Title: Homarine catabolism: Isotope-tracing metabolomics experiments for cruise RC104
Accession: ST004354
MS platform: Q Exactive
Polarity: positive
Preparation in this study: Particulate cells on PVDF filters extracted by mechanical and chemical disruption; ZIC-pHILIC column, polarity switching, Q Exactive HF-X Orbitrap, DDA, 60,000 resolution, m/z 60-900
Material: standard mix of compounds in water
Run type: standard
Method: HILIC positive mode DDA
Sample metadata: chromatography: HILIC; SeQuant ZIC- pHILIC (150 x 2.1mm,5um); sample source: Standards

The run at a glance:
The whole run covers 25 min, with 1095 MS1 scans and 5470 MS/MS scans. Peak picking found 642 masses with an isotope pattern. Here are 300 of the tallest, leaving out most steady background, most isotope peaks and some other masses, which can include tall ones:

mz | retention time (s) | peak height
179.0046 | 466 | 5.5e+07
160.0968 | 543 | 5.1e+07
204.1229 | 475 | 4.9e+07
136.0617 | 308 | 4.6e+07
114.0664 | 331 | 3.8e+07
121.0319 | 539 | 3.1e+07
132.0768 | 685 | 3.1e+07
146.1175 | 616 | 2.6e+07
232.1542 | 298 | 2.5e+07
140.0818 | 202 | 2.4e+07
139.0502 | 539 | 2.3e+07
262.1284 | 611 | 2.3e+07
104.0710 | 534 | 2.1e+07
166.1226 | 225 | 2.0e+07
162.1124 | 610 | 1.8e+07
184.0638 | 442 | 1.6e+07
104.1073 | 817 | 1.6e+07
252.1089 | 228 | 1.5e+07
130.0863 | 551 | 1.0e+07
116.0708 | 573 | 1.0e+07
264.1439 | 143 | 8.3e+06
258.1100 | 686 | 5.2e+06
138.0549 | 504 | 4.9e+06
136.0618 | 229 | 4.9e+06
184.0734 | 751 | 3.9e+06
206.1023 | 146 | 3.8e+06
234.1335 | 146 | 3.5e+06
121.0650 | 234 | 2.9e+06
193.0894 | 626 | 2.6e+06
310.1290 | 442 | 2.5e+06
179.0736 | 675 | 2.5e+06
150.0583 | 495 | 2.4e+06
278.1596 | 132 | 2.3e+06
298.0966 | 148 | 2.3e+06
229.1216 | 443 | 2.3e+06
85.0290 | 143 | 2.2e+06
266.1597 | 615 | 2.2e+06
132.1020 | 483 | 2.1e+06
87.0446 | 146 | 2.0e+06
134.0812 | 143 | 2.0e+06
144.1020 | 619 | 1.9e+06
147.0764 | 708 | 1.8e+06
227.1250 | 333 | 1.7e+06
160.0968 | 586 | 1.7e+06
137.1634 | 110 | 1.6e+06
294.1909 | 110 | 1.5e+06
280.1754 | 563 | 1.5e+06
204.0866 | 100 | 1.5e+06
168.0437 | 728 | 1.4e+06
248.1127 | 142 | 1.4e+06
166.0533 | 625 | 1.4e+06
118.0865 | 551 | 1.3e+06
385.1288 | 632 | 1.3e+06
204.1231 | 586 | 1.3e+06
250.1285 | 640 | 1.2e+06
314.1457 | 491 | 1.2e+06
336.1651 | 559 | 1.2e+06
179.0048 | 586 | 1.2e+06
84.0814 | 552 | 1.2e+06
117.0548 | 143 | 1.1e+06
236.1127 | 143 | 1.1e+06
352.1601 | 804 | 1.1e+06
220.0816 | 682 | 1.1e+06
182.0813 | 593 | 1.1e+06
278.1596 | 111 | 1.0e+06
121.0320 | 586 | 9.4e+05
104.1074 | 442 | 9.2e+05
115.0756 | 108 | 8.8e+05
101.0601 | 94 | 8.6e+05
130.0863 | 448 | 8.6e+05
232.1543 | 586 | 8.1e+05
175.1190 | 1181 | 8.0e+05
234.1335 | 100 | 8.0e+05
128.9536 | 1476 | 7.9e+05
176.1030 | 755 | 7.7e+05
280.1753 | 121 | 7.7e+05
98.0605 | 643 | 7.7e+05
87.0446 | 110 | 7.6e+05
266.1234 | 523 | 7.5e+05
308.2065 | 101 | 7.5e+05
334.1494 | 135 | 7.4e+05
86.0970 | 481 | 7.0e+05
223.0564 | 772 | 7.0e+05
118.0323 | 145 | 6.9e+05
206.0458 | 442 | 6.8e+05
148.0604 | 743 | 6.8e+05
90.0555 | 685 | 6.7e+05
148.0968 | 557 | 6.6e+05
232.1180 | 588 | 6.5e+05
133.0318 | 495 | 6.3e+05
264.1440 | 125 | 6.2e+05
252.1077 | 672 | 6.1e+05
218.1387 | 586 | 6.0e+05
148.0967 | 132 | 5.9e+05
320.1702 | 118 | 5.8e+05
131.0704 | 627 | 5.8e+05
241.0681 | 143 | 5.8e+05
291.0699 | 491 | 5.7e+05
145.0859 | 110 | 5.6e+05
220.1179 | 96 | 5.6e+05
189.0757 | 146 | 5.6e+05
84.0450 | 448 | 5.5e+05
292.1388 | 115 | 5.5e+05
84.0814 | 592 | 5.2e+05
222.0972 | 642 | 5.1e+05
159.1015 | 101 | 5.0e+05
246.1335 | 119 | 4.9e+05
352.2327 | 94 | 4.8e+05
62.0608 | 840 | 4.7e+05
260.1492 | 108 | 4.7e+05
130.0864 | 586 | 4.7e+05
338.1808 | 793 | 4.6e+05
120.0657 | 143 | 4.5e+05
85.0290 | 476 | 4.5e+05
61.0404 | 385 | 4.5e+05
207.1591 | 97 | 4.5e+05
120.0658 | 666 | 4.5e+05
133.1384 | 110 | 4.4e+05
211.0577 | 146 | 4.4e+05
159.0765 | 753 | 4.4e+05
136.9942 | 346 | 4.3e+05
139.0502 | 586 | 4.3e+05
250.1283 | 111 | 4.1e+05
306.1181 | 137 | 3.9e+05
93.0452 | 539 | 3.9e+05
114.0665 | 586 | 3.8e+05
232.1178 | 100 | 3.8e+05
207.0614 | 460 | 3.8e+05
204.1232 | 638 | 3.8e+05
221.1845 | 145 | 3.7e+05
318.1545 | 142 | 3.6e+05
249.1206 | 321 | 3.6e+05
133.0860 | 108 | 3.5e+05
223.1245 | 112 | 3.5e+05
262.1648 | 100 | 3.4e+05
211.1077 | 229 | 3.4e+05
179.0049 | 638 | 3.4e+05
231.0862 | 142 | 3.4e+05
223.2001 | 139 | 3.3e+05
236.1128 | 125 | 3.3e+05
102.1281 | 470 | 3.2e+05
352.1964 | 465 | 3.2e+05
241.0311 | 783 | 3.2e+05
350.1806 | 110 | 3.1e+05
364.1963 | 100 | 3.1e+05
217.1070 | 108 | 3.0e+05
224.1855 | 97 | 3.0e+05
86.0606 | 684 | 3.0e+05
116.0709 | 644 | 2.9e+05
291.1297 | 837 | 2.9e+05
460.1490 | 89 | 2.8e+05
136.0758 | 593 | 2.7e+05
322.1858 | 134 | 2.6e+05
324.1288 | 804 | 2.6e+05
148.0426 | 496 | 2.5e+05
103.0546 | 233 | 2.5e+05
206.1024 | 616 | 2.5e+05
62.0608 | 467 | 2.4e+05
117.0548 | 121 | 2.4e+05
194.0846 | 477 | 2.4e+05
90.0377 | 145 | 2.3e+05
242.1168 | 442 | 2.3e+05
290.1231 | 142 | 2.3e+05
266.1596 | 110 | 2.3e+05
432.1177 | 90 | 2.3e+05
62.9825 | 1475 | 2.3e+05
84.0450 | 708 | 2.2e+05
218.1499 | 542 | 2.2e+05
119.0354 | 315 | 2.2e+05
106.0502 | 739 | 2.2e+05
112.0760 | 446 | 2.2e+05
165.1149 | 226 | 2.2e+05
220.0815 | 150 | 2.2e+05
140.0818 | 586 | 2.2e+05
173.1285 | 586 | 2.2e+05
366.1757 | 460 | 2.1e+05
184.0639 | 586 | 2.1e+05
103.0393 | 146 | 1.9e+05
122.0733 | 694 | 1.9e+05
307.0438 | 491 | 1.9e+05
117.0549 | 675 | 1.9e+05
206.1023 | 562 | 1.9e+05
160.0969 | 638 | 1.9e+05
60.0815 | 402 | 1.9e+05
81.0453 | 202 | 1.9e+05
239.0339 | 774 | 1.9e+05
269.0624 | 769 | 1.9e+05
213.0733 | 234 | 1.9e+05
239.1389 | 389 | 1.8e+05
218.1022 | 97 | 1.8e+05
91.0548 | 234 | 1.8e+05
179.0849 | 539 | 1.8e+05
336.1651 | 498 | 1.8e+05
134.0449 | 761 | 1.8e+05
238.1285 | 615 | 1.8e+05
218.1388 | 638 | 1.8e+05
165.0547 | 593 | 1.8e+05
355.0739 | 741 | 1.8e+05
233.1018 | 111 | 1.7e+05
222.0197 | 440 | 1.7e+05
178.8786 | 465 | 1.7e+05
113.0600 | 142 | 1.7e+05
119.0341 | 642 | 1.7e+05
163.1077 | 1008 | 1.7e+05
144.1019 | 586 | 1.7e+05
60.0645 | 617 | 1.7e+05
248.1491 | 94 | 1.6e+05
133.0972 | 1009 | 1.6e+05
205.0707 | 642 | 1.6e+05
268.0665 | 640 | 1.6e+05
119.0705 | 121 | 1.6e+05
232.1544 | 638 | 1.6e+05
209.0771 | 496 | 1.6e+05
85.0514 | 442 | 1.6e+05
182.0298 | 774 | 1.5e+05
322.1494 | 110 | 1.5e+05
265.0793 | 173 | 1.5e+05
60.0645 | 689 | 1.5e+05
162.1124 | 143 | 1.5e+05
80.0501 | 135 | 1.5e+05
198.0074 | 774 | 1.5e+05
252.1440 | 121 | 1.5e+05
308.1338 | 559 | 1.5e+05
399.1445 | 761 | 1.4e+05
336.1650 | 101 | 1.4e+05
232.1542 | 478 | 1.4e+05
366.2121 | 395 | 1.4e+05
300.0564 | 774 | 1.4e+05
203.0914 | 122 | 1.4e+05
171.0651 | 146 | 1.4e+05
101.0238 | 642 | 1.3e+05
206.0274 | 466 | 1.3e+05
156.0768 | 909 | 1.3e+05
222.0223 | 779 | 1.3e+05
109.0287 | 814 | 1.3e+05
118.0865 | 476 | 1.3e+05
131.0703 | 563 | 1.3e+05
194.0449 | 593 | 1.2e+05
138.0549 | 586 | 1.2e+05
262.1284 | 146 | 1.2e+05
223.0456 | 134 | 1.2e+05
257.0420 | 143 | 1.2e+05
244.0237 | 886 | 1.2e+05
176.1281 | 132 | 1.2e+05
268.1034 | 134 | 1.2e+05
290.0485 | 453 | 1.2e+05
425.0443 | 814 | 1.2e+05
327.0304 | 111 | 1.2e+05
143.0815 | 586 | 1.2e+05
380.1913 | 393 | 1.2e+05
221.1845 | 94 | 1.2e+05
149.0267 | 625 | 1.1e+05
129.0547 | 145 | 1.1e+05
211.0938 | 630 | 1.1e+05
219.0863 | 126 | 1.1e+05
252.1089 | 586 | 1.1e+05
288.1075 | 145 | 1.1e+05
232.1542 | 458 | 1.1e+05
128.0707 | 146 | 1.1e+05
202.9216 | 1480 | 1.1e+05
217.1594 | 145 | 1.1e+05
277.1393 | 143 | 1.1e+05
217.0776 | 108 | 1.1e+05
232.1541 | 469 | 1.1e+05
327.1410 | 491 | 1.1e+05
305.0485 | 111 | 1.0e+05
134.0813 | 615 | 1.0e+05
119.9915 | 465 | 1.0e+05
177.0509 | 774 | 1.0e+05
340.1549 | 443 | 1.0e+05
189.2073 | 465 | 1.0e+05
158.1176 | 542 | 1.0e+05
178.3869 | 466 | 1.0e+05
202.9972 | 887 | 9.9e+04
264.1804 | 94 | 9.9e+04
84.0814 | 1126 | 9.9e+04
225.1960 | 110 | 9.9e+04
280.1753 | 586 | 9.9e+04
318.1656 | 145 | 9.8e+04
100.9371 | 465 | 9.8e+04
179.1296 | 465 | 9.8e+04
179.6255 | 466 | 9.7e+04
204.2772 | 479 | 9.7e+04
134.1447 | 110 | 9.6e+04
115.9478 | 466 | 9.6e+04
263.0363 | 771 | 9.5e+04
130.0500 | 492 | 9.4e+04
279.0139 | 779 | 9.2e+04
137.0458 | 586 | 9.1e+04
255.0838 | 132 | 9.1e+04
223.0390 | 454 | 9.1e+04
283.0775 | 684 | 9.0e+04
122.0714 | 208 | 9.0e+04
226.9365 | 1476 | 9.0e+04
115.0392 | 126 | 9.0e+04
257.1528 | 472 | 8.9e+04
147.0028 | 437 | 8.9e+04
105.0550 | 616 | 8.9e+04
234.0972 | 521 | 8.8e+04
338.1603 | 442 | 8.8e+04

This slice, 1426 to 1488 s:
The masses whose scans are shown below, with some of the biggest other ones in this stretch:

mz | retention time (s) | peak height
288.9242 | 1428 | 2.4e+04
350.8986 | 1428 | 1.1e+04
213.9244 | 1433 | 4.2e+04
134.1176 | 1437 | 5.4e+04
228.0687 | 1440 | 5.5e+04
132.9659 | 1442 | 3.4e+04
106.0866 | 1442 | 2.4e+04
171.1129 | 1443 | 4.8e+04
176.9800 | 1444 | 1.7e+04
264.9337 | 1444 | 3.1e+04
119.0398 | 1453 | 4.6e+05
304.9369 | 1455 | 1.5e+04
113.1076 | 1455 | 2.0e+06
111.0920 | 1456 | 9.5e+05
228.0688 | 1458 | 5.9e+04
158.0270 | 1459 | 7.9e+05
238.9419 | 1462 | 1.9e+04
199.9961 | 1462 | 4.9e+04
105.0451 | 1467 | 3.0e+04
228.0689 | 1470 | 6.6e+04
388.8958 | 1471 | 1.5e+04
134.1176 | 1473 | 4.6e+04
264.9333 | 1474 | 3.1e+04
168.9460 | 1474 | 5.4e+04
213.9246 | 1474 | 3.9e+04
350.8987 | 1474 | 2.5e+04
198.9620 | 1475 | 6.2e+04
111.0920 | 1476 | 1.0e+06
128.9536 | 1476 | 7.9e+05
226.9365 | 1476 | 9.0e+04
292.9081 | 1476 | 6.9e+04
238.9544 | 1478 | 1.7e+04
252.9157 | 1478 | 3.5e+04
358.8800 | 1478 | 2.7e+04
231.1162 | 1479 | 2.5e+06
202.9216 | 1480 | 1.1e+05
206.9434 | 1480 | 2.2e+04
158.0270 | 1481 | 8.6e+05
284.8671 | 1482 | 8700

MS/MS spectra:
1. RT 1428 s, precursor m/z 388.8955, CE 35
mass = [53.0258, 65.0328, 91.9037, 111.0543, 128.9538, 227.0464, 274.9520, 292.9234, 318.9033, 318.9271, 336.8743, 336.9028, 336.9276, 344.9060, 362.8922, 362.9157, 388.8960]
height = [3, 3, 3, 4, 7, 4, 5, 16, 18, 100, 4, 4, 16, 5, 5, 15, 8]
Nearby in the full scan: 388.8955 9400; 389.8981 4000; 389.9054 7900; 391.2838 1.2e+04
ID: Reads as inorganic or metal-containing ion.

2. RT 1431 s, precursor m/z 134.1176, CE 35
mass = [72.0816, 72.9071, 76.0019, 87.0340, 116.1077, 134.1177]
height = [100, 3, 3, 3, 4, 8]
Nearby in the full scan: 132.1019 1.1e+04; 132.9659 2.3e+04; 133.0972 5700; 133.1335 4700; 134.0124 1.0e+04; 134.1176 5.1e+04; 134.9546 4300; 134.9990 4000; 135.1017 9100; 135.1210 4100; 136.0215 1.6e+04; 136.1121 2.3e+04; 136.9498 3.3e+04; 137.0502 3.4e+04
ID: Likely formula C6H15NO2 ([M+H]+, ion C6H16NO2+).
Candidates for C6H15NO2 [M+H]+, with the chance of each: 1-(3-hydroxypropylamino)propan-2-ol, CC(O)CNCCCO (in silico), p=7%; 2-(2-(Dimethylamino)ethoxy)ethanol, CN(C)CCOCCO, p=3%; something else, p=90%

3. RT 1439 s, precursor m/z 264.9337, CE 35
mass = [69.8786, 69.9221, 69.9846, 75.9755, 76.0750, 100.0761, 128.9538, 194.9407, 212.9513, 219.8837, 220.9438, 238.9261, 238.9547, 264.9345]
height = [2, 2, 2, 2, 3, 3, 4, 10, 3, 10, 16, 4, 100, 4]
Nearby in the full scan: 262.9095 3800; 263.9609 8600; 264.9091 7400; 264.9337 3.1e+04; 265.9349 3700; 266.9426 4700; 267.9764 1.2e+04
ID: Reads as inorganic or metal-containing ion.

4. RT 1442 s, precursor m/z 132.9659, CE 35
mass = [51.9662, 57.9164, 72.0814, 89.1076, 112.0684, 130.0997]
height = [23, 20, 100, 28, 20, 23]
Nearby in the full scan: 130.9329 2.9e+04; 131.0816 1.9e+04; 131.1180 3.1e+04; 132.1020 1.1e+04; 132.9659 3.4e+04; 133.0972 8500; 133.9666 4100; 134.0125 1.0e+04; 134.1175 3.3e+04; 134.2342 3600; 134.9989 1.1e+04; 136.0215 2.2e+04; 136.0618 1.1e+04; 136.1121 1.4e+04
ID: No confident formula. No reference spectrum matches.

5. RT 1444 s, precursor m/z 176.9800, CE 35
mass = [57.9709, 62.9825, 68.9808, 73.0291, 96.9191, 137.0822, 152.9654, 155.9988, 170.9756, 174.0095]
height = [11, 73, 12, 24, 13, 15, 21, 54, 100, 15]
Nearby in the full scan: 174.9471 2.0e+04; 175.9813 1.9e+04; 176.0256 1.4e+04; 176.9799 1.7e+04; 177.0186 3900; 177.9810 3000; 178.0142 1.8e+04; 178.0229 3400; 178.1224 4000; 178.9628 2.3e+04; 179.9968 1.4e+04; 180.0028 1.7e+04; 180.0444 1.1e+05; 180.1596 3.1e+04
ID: Reads as inorganic or metal-containing ion.

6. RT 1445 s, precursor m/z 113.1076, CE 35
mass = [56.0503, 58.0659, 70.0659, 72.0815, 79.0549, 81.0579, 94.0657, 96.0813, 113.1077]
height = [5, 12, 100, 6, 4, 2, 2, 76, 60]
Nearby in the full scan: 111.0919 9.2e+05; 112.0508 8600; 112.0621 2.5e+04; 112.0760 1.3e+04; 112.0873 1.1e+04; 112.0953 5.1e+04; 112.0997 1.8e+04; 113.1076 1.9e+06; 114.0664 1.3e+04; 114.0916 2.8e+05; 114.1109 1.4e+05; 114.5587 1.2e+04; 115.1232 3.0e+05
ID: Likely formula C6H12N2 ([M+H]+, ion C6H13N2+).

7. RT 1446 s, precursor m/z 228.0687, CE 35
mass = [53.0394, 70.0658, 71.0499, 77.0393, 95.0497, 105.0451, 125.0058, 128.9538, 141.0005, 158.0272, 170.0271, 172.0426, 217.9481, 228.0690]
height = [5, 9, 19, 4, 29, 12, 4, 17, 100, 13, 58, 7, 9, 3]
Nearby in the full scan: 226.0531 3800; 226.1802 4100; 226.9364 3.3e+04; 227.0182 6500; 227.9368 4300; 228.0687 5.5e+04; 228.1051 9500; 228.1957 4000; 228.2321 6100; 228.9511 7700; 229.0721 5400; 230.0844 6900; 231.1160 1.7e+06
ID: Likely formula C10H13NO3S ([M+H]+, ion C10H14NO3S+).
Candidates for C10H13NO3S [M+H]+, with the chance of each: N-(3-oxobutyl)benzenesulfonamide, CC(=O)CCNS(=O)(=O)c1ccccc1, p=17%; something else, p=83%

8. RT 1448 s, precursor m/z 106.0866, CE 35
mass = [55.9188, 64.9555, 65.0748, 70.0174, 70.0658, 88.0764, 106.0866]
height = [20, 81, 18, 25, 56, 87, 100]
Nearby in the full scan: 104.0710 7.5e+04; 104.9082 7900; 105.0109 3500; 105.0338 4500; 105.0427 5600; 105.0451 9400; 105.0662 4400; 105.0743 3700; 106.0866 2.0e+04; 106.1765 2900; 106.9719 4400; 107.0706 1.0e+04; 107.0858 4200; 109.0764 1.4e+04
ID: Ion formula C4H12NO2+; adduct and structure open. This ion alone may not settle the call.

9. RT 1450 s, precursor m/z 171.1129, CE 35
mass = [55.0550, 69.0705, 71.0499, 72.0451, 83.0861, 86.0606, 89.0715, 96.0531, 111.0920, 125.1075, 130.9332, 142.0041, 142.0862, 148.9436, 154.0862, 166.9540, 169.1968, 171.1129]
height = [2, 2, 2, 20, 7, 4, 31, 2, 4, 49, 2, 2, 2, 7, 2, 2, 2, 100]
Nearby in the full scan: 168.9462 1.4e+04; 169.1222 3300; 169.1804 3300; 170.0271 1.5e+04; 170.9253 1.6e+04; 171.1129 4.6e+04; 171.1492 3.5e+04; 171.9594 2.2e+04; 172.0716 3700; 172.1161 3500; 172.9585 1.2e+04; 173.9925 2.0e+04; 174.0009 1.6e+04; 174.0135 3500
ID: Losses from the precursor: CH2O2 to 125.1075. Likely formula C8H14N2O2 ([M+H]+, ion C8H15N2O2+). Likely class: Carboxylic acids and derivatives. The spectrum may be mixed.

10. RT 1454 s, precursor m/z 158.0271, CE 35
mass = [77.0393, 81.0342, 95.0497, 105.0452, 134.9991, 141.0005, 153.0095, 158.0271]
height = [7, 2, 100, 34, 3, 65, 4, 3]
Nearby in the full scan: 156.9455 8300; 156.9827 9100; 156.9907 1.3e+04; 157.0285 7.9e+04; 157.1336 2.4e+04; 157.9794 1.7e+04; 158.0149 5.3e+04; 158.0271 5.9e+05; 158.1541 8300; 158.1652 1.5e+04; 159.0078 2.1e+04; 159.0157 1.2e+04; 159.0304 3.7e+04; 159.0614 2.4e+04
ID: Neutral formula C6H7NO2S ([M+H]+); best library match Benzenesulfonamide, SMILES N=S(=O)(O)c1ccccc1.

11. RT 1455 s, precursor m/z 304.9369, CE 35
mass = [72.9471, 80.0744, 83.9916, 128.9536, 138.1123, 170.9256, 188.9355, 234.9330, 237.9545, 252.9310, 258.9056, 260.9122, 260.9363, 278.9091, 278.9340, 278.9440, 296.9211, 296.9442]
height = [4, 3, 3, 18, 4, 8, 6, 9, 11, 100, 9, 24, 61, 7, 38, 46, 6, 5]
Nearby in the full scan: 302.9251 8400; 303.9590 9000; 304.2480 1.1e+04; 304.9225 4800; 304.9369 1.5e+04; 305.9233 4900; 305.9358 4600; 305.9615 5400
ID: Reads as inorganic or metal-containing ion.

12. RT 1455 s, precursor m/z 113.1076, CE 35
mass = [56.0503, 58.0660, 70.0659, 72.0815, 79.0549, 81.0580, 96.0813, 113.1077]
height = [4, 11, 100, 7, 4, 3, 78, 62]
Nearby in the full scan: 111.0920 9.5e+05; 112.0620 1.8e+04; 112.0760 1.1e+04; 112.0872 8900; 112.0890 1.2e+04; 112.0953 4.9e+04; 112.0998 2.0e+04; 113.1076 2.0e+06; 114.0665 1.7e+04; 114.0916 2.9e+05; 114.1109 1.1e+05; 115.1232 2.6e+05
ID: Likely formula C6H12N2 ([M+H]+, ion C6H13N2+).

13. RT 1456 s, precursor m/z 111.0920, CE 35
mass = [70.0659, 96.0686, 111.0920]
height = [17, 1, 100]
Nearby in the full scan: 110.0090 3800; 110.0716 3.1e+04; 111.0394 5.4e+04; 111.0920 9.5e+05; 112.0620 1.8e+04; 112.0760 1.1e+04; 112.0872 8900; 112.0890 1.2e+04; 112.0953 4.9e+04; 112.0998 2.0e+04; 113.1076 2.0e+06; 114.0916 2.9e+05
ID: Ion formula C6H11N2+; adduct and structure open.

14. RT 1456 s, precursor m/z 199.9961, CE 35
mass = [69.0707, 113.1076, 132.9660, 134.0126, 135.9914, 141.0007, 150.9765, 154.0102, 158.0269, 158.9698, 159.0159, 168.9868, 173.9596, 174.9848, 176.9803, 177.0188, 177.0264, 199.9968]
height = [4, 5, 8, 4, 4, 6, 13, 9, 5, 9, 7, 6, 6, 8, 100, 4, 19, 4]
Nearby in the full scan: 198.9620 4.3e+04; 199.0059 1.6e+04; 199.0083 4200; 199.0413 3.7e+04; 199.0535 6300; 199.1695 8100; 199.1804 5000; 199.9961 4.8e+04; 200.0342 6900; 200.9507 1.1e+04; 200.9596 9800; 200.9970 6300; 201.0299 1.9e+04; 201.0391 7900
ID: Reads as inorganic or metal-containing ion.

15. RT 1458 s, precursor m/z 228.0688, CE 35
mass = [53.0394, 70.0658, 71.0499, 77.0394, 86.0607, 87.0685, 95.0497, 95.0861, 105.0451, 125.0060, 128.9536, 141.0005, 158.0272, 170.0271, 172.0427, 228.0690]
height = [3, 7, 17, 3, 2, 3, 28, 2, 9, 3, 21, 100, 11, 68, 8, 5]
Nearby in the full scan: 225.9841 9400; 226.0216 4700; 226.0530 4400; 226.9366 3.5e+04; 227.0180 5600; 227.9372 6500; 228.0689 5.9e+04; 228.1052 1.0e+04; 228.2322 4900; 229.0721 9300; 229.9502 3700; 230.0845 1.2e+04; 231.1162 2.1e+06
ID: Likely formula C10H13NO3S ([M+H]+, ion C10H14NO3S+).
Candidates for C10H13NO3S [M+H]+, with the chance of each: N-(3-oxobutyl)benzenesulfonamide, CC(=O)CCNS(=O)(=O)c1ccccc1, p=17%; something else, p=83%

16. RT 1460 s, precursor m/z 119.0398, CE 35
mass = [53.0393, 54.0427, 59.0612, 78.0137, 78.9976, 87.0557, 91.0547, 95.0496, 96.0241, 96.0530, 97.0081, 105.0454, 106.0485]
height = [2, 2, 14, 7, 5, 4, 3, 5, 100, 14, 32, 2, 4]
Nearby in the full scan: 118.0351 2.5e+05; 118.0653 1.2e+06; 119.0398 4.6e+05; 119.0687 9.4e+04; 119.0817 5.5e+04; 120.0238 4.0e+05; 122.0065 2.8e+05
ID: Likely aluminium adduct ion: AlC2H8N2O2+.

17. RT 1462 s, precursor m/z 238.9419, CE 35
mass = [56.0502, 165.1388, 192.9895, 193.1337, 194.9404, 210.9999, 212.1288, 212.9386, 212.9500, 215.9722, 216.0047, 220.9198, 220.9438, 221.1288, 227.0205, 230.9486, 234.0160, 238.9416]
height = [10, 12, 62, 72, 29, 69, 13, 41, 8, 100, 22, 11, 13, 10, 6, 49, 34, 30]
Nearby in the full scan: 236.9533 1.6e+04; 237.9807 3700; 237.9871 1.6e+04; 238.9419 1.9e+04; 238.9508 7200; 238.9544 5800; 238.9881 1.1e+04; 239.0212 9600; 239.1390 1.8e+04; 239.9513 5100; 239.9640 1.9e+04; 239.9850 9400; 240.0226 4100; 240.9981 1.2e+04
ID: No confident formula. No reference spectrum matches. The spectrum may be mixed.

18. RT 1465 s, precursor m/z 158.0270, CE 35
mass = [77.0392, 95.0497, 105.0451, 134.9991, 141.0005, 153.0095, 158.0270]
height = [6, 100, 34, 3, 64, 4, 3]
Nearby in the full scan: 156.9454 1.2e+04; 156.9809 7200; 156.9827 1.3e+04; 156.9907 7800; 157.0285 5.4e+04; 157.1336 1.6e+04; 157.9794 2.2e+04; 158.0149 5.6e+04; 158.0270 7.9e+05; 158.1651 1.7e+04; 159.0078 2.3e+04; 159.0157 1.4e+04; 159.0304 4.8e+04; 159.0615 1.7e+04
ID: C6H7NO2S, seen as [M+H]+. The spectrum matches Benzenesulfonamide, S(=N)(=O)(O)c1ccccc1 (MSI level 2).

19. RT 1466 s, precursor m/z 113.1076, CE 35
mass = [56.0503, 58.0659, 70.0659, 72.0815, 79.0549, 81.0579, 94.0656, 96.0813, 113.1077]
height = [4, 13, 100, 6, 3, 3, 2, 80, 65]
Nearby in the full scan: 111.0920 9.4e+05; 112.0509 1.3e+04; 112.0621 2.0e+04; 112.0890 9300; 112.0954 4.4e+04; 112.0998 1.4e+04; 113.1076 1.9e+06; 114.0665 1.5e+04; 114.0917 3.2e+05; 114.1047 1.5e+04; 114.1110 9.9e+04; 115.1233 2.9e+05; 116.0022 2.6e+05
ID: Likely formula C6H12N2 ([M+H]+, ion C6H13N2+).

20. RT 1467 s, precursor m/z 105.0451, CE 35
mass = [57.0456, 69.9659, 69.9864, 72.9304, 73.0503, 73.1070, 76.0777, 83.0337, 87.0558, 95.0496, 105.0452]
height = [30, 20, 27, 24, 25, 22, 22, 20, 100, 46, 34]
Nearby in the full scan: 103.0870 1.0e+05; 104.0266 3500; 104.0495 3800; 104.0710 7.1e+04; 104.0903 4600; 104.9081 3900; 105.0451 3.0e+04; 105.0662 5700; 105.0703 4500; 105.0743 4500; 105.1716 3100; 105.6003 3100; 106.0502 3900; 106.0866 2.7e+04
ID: No confident formula. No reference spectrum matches.

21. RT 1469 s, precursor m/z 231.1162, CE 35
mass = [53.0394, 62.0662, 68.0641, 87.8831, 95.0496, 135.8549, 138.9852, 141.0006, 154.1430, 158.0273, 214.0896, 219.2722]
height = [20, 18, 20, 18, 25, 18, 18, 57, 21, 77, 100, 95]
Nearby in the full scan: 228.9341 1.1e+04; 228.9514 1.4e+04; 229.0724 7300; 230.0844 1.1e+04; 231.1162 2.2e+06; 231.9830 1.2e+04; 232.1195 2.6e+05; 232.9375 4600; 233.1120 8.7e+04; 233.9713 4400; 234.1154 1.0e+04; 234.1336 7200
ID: Losses from the precursor: NH3 to 214.0896. Ion formula probably C10H19N2O2S+. Some main peaks are unassigned, so the spectrum may be mixed.

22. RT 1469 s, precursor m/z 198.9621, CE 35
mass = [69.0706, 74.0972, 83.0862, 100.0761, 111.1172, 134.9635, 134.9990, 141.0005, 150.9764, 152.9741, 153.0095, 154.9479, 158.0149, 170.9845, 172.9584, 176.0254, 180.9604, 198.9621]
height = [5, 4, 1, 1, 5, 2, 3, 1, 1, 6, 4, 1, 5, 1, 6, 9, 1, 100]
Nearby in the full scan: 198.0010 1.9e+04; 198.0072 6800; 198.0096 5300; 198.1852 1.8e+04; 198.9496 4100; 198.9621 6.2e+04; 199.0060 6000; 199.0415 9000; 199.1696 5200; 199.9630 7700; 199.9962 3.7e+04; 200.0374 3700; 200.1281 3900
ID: No confident formula. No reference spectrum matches.

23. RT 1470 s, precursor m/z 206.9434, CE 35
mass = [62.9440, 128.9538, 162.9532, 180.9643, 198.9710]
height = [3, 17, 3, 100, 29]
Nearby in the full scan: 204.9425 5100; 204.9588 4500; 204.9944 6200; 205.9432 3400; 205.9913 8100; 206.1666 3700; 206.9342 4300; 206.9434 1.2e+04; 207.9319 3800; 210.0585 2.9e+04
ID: Reads as inorganic or metal-containing ion.

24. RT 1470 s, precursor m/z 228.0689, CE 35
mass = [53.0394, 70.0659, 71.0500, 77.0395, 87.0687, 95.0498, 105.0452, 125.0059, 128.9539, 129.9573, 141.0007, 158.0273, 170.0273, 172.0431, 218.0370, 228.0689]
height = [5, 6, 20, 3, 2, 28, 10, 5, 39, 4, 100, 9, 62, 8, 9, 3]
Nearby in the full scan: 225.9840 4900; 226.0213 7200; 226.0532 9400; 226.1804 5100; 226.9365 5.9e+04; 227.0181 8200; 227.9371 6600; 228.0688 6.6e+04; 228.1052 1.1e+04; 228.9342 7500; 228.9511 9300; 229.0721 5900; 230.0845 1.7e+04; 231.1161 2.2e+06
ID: Likely formula C10H13NO3S ([M+H]+, ion C10H14NO3S+). Likely class: Benzene and substituted derivatives.
Candidates for C10H13NO3S [M+H]+, with the chance of each: N-(3-oxobutyl)benzenesulfonamide, CC(=O)CCNS(=O)(=O)c1ccccc1, p=17%; something else, p=83%

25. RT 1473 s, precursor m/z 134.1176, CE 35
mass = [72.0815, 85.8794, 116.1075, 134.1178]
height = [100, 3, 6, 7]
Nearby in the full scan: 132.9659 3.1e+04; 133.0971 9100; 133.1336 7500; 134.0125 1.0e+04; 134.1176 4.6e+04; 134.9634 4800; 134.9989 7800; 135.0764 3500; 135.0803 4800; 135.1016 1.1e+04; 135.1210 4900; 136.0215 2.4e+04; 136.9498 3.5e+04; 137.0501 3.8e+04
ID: Ion formula C6H16NO2+; adduct and structure open.
Candidates for C6H15NO2 [M+H]+, with the chance of each: 2-(2-(Dimethylamino)ethoxy)ethanol, CN(C)CCOCCO, p=8%; 1-[ethyl(2-hydroxyethyl)amino]ethanol, CCN(CCO)C(C)O, p=3%; something else, p=89%

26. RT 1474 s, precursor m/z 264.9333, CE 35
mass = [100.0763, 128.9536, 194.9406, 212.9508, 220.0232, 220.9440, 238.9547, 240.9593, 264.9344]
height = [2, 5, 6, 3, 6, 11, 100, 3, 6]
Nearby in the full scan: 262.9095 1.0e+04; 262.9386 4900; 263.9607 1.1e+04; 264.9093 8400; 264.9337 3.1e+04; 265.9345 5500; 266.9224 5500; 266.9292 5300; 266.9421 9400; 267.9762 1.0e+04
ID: Reads as inorganic or metal-containing ion.

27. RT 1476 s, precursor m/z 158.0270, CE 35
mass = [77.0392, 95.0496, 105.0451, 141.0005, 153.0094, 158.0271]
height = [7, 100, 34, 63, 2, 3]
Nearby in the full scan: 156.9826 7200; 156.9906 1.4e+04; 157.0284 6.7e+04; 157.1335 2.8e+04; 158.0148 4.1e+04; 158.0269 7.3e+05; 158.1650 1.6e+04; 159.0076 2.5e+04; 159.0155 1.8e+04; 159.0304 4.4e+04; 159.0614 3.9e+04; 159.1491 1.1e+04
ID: [M+H]+ of Benzenesulfonamide (C6H7NO2S); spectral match. N=S(=O)(O)c1ccccc1

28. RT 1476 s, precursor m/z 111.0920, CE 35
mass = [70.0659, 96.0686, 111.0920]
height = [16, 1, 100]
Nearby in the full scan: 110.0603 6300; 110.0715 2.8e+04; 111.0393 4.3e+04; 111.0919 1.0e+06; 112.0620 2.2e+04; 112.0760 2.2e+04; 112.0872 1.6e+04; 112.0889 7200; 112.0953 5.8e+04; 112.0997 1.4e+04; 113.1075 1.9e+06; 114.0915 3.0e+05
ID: Ion formula C6H11N2+; adduct and structure open.

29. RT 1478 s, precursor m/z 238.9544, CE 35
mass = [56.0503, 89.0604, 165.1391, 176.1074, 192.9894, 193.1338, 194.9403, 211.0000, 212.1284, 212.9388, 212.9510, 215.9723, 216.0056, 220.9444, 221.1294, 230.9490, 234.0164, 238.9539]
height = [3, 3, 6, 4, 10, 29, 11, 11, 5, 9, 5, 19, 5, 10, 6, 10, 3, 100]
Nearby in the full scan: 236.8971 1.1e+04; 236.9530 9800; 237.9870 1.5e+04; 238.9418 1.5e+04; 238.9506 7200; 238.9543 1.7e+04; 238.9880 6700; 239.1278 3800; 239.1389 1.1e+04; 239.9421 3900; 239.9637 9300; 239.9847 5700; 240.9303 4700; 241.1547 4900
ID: Losses from the precursor: H2O to 220.9444. No confident formula. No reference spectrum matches. The spectrum may be mixed.

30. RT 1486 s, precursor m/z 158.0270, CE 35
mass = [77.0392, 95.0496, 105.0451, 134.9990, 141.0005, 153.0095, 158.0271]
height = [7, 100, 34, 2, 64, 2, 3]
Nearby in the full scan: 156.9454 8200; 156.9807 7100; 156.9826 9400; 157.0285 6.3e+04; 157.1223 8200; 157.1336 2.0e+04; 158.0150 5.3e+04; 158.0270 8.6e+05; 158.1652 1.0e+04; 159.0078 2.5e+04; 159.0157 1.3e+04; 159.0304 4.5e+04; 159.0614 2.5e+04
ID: Benzenesulfonamide, C6H7NO2S, [M+H]+, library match (level 2). SMILES N=S(=O)(O)c1ccccc1

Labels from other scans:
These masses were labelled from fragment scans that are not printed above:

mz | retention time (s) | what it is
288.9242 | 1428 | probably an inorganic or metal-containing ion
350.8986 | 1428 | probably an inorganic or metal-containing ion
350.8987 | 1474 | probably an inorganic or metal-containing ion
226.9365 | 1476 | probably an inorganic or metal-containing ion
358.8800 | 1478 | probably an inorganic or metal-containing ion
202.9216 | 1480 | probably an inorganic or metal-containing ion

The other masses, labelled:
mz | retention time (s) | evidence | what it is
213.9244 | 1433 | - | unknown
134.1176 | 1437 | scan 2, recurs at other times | probably C6H15NO2 [M+H]+ (perhaps background, or a peak's tail)
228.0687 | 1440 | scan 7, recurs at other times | probably C10H13NO3S [M+H]+ (perhaps background, or a peak's tail)
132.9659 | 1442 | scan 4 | unknown
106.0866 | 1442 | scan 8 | probably C4H12NO2+
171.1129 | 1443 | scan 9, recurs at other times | probably C8H14N2O2 [M+H]+ (the spectrum may be mixed) (perhaps background, or a peak's tail)
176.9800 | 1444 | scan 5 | probably an inorganic or metal-containing ion
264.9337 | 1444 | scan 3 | probably an inorganic or metal-containing ion
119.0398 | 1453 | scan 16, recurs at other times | probably an aluminium adduct ion (perhaps background, or a peak's tail)
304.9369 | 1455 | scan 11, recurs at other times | probably an inorganic or metal-containing ion (perhaps background, or a peak's tail)
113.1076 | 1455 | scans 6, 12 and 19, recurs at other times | probably C6H12N2 [M+H]+ (perhaps background, or a peak's tail)
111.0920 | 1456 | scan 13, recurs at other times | C6H11N2+ (perhaps background, or a peak's tail)
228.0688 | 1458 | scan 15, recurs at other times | probably C10H13NO3S [M+H]+ (perhaps background, or a peak's tail)
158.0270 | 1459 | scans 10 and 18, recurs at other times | putatively Benzenesulfonamide, C6H7NO2S [M+H]+ (perhaps background, or a peak's tail)
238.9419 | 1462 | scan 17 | unknown
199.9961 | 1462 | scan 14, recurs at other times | probably an inorganic or metal-containing ion (perhaps background, or a peak's tail)
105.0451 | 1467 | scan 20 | unknown
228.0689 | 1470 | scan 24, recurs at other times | probably C10H13NO3S [M+H]+ (perhaps background, or a peak's tail)
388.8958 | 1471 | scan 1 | probably an inorganic or metal-containing ion
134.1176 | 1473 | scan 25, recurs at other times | C6H16NO2+ (perhaps background, or a peak's tail)
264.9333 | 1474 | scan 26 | probably an inorganic or metal-containing ion
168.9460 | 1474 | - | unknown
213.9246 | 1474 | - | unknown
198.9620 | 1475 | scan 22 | unknown
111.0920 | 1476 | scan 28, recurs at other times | C6H11N2+ (perhaps background, or a peak's tail)
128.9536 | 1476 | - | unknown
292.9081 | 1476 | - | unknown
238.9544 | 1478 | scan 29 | unknown
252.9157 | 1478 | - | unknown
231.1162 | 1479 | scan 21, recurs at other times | tentatively C10H19N2O2S+ (the spectrum may be mixed) (perhaps background, or a peak's tail)
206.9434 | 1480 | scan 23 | probably an inorganic or metal-containing ion
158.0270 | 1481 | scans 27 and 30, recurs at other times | putatively Benzenesulfonamide, C6H7NO2S [M+H]+ (perhaps background, or a peak's tail)
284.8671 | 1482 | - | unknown